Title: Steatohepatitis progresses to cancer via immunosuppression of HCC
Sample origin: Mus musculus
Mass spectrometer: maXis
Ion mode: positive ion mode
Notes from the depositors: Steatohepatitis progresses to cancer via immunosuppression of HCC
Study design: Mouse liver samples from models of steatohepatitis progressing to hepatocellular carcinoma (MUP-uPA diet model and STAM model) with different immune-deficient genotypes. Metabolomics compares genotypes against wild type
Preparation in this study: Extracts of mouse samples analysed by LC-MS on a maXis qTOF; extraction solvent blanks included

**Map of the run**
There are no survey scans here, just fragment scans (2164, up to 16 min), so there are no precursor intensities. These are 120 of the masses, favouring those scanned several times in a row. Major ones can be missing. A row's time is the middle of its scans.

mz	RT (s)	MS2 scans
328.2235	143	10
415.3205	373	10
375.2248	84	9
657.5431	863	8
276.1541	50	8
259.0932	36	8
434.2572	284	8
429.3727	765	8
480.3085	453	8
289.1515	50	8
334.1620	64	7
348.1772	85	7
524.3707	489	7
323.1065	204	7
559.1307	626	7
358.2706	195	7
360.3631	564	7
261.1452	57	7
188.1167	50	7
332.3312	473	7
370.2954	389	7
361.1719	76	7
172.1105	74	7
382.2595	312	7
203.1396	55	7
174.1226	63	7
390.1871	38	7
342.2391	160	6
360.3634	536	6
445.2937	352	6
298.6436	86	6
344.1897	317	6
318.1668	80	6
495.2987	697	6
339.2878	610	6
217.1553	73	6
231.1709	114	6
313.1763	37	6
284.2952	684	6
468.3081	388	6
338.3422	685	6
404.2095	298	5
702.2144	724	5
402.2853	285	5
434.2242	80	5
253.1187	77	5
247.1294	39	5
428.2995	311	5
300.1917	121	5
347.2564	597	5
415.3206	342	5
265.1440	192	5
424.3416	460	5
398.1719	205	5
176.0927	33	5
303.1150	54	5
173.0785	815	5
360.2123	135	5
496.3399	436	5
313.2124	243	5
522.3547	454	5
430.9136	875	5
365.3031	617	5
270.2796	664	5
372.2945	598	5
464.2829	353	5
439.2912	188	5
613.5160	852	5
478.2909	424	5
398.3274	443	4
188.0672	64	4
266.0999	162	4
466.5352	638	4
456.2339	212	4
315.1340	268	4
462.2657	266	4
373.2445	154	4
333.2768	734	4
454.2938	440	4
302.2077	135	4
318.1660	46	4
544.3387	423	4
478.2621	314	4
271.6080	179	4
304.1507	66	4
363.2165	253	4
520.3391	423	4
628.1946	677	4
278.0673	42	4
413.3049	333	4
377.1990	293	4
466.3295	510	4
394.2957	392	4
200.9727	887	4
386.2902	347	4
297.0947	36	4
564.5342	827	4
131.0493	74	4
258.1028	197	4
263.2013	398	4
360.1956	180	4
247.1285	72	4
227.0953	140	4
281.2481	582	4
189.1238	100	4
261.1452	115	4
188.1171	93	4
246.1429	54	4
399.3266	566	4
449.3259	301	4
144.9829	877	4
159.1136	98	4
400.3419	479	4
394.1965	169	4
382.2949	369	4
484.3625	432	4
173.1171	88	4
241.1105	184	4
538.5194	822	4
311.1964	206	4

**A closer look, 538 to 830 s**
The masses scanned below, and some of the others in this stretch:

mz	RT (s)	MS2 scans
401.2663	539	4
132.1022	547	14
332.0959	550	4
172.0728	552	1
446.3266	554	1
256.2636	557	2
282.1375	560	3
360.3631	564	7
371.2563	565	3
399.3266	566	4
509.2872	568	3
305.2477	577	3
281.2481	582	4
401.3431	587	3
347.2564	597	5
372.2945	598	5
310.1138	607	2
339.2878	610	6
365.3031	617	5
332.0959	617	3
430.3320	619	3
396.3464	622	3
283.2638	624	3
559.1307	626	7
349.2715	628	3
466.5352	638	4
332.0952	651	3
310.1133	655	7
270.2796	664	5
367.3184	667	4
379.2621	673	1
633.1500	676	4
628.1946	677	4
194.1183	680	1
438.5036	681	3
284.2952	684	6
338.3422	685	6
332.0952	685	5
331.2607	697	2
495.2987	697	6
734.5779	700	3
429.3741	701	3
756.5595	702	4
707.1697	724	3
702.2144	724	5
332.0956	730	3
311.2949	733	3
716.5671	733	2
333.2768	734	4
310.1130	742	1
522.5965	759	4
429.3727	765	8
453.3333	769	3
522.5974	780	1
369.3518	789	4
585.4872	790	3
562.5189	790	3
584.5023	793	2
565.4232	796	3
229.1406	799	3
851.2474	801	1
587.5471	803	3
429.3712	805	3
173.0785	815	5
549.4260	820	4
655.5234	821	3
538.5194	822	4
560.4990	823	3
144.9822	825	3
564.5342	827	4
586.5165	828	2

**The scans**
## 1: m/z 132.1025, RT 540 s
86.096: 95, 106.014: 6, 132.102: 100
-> C6H14NO2+; most likely C6H13NO2 as [M+H]+. No structure assigned. Likely class: Carboxylic acids and derivatives.
Annotated peaks:
86.096 C5H12N+ (CH2O2 lost)
132.102 C6H14NO2+ precursor

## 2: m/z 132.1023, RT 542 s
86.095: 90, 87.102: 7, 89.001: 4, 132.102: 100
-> [M+H]+ of C6H13NO2; a weak lead is Leucine, CC(C)CC(N)C(=O)O or something close to it. Likely class: Carboxylic acids and derivatives.
Annotated peaks:
86.095 C5H12N+ (CH2O2 lost)
132.102 C6H14NO2+ precursor

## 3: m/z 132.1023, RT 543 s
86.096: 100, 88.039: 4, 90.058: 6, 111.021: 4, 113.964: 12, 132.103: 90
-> [M+H]+ of C6H13NO2; a weak lead is Leucine, CC(C)CC(N)C(=O)O or something close to it. Likely class: Carboxylic acids and derivatives. A better scan would help confirm this.
Annotated peaks:
86.096 C5H12N+ (CH2O2 lost)
88.039 C3H6NO2+ (C3H8 lost)
132.103 C6H14NO2+ precursor

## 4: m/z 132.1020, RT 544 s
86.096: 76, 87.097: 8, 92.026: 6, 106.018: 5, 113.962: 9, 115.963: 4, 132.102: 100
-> C6H14NO2+; most likely C6H13NO2 as [M+H]+. No structure assigned. Likely class: Carboxylic acids and derivatives. A better scan would help confirm this.
Annotated peaks:
86.096 C5H12N+ (CH2O2 lost)
132.102 C6H14NO2+ precursor
Chance of each structure for C6H13NO2 [M+H]+:
2-(propylamino)propanoic acid, CCCNC(C)C(=O)O 0.09
Leucine, CC(C)CC(N)C(=O)O 0.08
something else 0.83

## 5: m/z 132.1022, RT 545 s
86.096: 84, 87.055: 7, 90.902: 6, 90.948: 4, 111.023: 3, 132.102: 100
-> C6H14NO2+; most likely C6H13NO2 as [M+H]+. No structure assigned. Likely class: Carboxylic acids and derivatives. A better scan would help confirm this.
Annotated peaks:
86.096 C5H12N+ (CH2O2 lost)
132.102 C6H14NO2+ precursor
Chance of each structure for C6H13NO2 [M+H]+:
2-(propylamino)propanoic acid, CCCNC(C)C(=O)O 0.09
Leucine, CC(C)CC(N)C(=O)O 0.08
something else 0.83

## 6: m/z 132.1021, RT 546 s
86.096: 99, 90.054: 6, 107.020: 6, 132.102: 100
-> [M+H]+ of C6H13NO2; a weak lead is Leucine, CC(C)CC(N)C(=O)O or something close to it. Likely class: Carboxylic acids and derivatives.
Annotated peaks:
86.096 C5H12N+ (CH2O2 lost)
90.054 C3H8NO2+ (C3H6 lost)
132.102 C6H14NO2+ precursor

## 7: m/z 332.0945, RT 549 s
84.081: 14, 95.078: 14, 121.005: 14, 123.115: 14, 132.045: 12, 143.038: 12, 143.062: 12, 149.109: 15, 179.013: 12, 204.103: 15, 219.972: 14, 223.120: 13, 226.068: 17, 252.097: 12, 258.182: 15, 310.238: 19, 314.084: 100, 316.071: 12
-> C11H19NNaO9+; most likely C11H19NO9 as [M+Na]+. No structure assigned. This ion alone may not settle the call.
Annotated peaks:
84.081 C5H10N+
132.045 C8H6NO+
219.972 C3H3NNaO9+
223.120 C9H19O6+
226.068 C8H13NNaO5+
314.084 C11H17NNaO8+ (H2O lost)

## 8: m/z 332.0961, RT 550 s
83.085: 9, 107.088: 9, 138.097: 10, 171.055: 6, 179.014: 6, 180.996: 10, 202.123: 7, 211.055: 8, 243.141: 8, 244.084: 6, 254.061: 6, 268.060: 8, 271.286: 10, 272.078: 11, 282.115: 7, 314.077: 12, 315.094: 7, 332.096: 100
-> Ion formula C11H19NNaO9+; adduct and structure open. This ion alone may not settle the call.

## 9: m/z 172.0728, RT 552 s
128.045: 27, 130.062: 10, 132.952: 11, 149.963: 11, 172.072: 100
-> Best structure, with high confidence: Metronidazole, Cc1ncc([N+](=O)[O-])n1CCO (C6H9N3O3, [M+H]+).
Annotated peaks:
128.045 C4H6N3O2+ (C2H4O lost)
130.062 C4H8N3O2+ (C2H2O lost)
172.072 C6H10N3O3+ precursor
Chance of each structure for C6H9N3O3 [M+H]+:
Metronidazole, Cc1ncc([N+](=O)[O-])n1CCO 0.96
something else 0.04

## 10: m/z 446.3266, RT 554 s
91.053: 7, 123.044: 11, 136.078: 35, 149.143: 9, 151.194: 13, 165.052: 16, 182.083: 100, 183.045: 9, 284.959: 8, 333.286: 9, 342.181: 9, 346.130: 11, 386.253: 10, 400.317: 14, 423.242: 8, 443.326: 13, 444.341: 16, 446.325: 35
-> Ion formula C27H44NO4+; adduct and structure open. Likely class: Carboxylic acids and derivatives.
Annotated peaks:
91.053 C7H7+
123.044 C7H7O2+
136.078 C8H10NO+
182.083 C9H12NO3+
183.045 C12H7O2+
400.317 C26H42NO2+ (CH2O2 lost)
446.325 C27H44NO4+ precursor

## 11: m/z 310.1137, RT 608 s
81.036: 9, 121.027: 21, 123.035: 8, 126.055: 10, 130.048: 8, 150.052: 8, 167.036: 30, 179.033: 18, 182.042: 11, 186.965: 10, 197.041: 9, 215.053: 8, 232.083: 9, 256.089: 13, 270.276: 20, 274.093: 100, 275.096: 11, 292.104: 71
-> [M+H]+ of C11H19NO9; a weak lead is N-acetylneuraminate, CC(=O)NC1C(O)CC(O)(C(=O)O)OC1C(O)C(O)CO or something close to it.
Annotated peaks:
121.027 C7H5O2+
126.055 C6H8NO2+
130.048 C5H8NO3+
179.033 C9H7O4+
215.053 C9H11O6+
232.083 C9H14NO6+ (C2H6O3 lost)
274.093 C11H16NO7+ (2 H2O lost)
292.104 C11H18NO8+ (H2O lost)
Chance of each structure for C11H19NO9 [M+H]+:
N-acetylneuraminate, CC(=O)NC1C(O)CC(O)(C(=O)O)OC1C(O)C(O)CO 0.25
CC(=O)NC1C(O)CC2(OC1C(O)C(O)CO)OC2(O)O 0.20
CC(=O)NC(C(O)C(O)CO)C1OC(O)(C(=O)O)CC1O 0.18
Aceneuramic acid, CC(=O)NC(C(O)CC(=O)C(=O)O)C(O)C(O)C(O)CO 0.11
O=CCNC1C(O)CC(O)(C(=O)O)OC1C(O)C(O)CO 0.03
something else 0.23

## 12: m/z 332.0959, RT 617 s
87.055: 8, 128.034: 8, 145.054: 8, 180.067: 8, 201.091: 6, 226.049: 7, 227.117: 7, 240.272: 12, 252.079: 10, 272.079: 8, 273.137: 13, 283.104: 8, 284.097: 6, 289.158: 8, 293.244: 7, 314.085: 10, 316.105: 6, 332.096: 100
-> Ion formula C11H19NNaO9+; adduct and structure open. A better scan would help confirm this.

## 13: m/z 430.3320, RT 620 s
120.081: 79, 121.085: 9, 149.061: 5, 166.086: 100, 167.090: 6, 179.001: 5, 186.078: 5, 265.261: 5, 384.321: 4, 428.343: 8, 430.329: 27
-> C27H44NO3+; most likely C27H43NO3 as [M+H]+. No structure assigned. Likely class: Carboxylic acids and derivatives.
Annotated peaks:
120.081 C8H10N+
149.061 C9H9O2+
166.086 C9H12NO2+
430.329 C27H44NO3+ precursor

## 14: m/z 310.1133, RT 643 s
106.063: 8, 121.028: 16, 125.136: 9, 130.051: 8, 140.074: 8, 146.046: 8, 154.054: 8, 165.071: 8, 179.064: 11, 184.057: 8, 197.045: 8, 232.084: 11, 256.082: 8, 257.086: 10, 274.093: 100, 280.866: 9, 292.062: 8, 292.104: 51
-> C11H20NO9+; most likely C11H19NO9 as [M+H]+. No structure assigned.
Annotated peaks:
121.028 C7H5O2+
130.051 C5H8NO3+
146.046 C5H8NO4+
197.045 C9H9O5+
232.084 C9H14NO6+ (C2H6O3 lost)
256.082 C11H14NO6+ (3 H2O lost)
257.086 C8H17O9+ (C3H3N lost)
274.093 C11H16NO7+ (2 H2O lost)
292.104 C11H18NO8+ (H2O lost)
Chance of each structure for C11H19NO9 [M+H]+:
N-acetylneuraminate, CC(=O)NC1C(O)CC(O)(C(=O)O)OC1C(O)C(O)CO 0.25
CC(=O)NC(C(O)C(O)CO)C1OC(O)(C(=O)O)CC1O 0.11
Aceneuramic acid, CC(=O)NC(C(O)CC(=O)C(=O)O)C(O)C(O)C(O)CO 0.07
CC(=O)NC1C(O)CC2(OC1C(O)C(O)CO)OC2(O)O 0.07
something else 0.50

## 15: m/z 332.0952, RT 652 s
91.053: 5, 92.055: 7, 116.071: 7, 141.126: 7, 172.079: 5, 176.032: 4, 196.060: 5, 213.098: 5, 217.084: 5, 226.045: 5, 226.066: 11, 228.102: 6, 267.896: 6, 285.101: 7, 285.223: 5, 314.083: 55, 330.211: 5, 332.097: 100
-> C11H19NNaO9+; most likely C11H19NO9 as [M+Na]+. No structure assigned.
Annotated peaks:
116.071 C5H10NO2+
141.126 C9H17O+
213.098 C7H17O7+
314.083 C11H17NNaO8+ (H2O lost)
332.097 C11H19NNaO9+ precursor
Chance of each structure for C11H19NO9 [M+Na]+:
N-acetylneuraminate, CC(=O)NC1C(O)CC(O)(C(=O)O)OC1C(O)C(O)CO 0.16
something else 0.84

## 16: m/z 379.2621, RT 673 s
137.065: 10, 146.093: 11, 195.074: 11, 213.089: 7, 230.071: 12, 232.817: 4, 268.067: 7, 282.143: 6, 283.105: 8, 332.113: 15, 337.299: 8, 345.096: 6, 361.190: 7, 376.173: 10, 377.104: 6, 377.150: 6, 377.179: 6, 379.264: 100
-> Ion formula probably C24H36NaO2+. This ion alone may not settle the call.

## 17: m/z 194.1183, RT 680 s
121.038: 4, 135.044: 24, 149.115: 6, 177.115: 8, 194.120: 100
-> C11H16NO2+; most likely C11H15NO2 as [M+H]+. No structure assigned.
Annotated peaks:
135.044 C8H7O2+ (C3H9N lost)
194.120 C11H16NO2+ precursor
Chance of each structure for C11H15NO2 [M+H]+:
CNC(C)Cc1cccc(C(=O)O)c1 (in silico) 0.07
1,3-Benzodioxolylbutanamine, CCC(N)Cc1ccc2c(c1)OCO2 0.04
N-(1,3-benzodioxol-5-ylmethyl)propan-2-amine, CC(C)NCc1ccc2c(c1)OCO2 0.03
something else 0.86

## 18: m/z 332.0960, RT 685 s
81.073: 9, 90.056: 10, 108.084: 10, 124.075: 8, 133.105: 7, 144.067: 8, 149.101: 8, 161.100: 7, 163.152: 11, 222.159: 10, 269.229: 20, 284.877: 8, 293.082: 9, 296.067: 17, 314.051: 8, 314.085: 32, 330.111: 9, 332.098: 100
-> Ion formula probably C11H19NNaO9+. A better scan would help confirm this.

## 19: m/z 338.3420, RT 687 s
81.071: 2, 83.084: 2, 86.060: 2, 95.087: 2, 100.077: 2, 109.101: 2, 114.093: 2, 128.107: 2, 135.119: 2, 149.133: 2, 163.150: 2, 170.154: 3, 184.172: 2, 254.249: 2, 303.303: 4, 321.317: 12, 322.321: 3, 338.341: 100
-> [M+H]+ of FA 22:1 amide, C22H43NO.
Annotated peaks:
81.071 C6H9+
83.084 C6H11+
86.060 C4H8NO+
95.087 C7H11+
100.077 C5H10NO+
109.101 C8H13+
114.093 C6H12NO+
128.107 C7H14NO+
135.119 C10H15+
149.133 C11H17+
163.150 C12H19+
170.154 C10H20NO+
184.172 C11H22NO+
254.249 C16H32NO+ (C6H12 lost)
303.303 C22H39+ (H2O + NH3 lost)
321.317 C22H41O+ (NH3 lost)
338.341 C22H44NO+ precursor

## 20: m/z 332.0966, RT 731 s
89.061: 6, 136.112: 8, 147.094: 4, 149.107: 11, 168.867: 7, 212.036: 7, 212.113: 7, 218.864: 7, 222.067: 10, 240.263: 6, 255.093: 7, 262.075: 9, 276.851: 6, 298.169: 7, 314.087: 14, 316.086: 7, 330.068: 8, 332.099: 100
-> Ion formula probably C11H19NNaO9+. This ion alone may not settle the call.

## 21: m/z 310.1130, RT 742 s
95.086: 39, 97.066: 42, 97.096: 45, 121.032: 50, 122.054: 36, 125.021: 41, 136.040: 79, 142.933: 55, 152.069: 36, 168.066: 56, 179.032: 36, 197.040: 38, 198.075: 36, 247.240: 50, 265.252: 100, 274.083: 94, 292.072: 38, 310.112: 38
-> Ion formula probably C11H20NO9+. A better scan would help confirm this.

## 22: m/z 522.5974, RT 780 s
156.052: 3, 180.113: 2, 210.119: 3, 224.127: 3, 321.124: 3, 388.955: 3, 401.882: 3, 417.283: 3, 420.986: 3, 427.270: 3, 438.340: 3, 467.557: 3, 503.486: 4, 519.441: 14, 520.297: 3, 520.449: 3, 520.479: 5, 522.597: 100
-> Ion formula probably C36H76N+.

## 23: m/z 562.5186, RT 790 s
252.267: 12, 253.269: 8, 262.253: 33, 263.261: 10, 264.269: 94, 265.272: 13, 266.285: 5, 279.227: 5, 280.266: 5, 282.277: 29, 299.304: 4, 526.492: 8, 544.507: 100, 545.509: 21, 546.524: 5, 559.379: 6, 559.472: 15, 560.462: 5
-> Fragments are those of a ceramide. Mass fits Cer 36:3;O2, C36H67NO3, as [M+H]+.
Annotated peaks:
252.267 C17H34N+
262.253 C18H32N+
264.269 C18H34N+
266.285 C18H36N+
280.266 C18H34NO+
282.277 C18H36NO+
544.507 C36H66NO2+ (H2O lost)

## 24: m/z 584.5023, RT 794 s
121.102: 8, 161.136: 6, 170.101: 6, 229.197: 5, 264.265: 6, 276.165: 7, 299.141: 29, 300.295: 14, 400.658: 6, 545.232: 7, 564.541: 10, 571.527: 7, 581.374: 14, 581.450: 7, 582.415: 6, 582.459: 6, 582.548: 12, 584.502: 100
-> Comes out with scan 23, and together they fit one molecule, C36H67NO3, as [M+H]+ there and [M+Na]+ here. The ion is then C36H67NNaO3+.

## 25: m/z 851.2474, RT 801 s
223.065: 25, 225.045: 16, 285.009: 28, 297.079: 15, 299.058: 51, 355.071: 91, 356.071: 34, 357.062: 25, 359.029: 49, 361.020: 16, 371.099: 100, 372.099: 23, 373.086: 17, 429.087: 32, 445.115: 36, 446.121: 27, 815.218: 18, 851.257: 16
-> Reads as siloxane background ion.

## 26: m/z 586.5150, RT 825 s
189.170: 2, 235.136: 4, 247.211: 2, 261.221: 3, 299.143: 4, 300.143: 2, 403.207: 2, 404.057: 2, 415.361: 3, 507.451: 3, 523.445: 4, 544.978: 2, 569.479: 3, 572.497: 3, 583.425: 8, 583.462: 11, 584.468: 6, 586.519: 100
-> Ion formula C36H69NNaO3+; adduct and structure open. This ion alone may not settle the call.

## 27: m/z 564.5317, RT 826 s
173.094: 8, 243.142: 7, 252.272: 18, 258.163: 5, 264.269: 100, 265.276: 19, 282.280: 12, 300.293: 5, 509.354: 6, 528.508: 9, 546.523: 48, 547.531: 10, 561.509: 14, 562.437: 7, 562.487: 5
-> The fragments point to ceramide: Cer 18:1;O2/18:1, C36H69NO3, [M+H]+.
Annotated peaks:
264.269 C18H34N+
282.280 C18H36NO+
300.293 C18H38NO2+
546.523 C36H68NO2+ (H2O lost)

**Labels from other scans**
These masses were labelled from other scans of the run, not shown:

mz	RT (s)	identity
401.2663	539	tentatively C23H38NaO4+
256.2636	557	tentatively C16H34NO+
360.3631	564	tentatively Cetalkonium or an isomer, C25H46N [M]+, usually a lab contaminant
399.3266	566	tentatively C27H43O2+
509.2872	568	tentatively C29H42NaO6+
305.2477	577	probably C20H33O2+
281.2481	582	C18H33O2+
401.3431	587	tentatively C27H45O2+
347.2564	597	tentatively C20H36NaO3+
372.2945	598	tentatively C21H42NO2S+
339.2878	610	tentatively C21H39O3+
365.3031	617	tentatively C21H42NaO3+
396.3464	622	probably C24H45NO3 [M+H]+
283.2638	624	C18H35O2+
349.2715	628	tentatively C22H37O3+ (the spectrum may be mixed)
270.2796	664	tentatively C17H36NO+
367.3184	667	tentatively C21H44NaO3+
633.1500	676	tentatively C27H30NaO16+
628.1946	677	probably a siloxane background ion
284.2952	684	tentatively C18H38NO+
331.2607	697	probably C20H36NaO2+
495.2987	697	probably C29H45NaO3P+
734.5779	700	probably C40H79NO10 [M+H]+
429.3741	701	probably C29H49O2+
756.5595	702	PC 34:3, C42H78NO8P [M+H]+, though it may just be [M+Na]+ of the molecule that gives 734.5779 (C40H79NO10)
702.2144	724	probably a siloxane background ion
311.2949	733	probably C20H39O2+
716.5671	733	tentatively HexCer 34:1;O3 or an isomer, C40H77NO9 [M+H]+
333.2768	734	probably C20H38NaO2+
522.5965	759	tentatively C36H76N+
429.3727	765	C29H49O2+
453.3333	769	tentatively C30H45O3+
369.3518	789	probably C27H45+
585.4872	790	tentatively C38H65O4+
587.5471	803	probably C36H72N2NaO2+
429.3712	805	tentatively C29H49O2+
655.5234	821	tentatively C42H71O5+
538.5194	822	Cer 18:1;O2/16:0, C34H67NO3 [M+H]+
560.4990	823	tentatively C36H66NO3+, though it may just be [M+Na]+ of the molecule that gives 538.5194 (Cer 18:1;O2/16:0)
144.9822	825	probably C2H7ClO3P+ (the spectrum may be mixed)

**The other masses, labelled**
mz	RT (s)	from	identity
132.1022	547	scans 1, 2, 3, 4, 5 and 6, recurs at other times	tentatively Leucine or an isomer, C6H13NO2 [M+H]+ (perhaps background, or a peak's tail)
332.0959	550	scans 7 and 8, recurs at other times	probably C11H19NO9 [M+Na]+ (perhaps background, or a peak's tail)
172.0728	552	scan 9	Metronidazole, C6H9N3O3 [M+H]+
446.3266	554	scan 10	C27H44NO4+
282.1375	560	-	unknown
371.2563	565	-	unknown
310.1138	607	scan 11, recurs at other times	tentatively N-acetylneuraminate or an isomer, C11H19NO9 [M+H]+ (perhaps background, or a peak's tail)
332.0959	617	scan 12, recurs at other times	probably C11H19NNaO9+ (perhaps background, or a peak's tail)
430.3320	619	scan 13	probably C27H43NO3 [M+H]+
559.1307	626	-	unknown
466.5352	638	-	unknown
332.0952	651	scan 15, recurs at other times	probably C11H19NO9 [M+Na]+ (perhaps background, or a peak's tail)
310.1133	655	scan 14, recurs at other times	probably C11H19NO9 [M+H]+ (perhaps background, or a peak's tail)
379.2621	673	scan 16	tentatively C24H36NaO2+
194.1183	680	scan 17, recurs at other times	probably C11H15NO2 [M+H]+ (perhaps background, or a peak's tail)
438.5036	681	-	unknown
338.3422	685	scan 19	FA 22:1 amide, C22H43NO [M+H]+, usually a lab contaminant
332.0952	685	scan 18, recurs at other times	tentatively C11H19NNaO9+ (perhaps background, or a peak's tail)
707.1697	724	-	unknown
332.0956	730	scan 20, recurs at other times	tentatively C11H19NNaO9+ (perhaps background, or a peak's tail)
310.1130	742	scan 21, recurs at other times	tentatively C11H20NO9+ (perhaps background, or a peak's tail)
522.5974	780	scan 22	tentatively C36H76N+
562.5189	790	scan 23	Cer 36:3;O2, C36H67NO3 [M+H]+
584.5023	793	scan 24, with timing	probably [M+Na]+ of the molecule that gives 562.5189 (Cer 36:3;O2)
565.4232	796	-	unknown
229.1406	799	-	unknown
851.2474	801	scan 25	probably a siloxane background ion
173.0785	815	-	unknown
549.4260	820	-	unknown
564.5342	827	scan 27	Cer 18:1;O2/18:1, C36H69NO3 [M+H]+
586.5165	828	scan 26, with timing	probably [M+Na]+ of the molecule that gives 564.5342 (Cer 18:1;O2/18:1)

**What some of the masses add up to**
- At 790 s, 2 masses probably come from one molecule, Cer 36:3;O2 (C36H67NO3): 562.5189 [M+H]+ and 584.5023 [M+Na]+.
- At 827 s, 2 masses probably come from one molecule, Cer 18:1;O2/18:1 (C36H69NO3): 564.5342 [M+H]+ and 586.5165 [M+Na]+.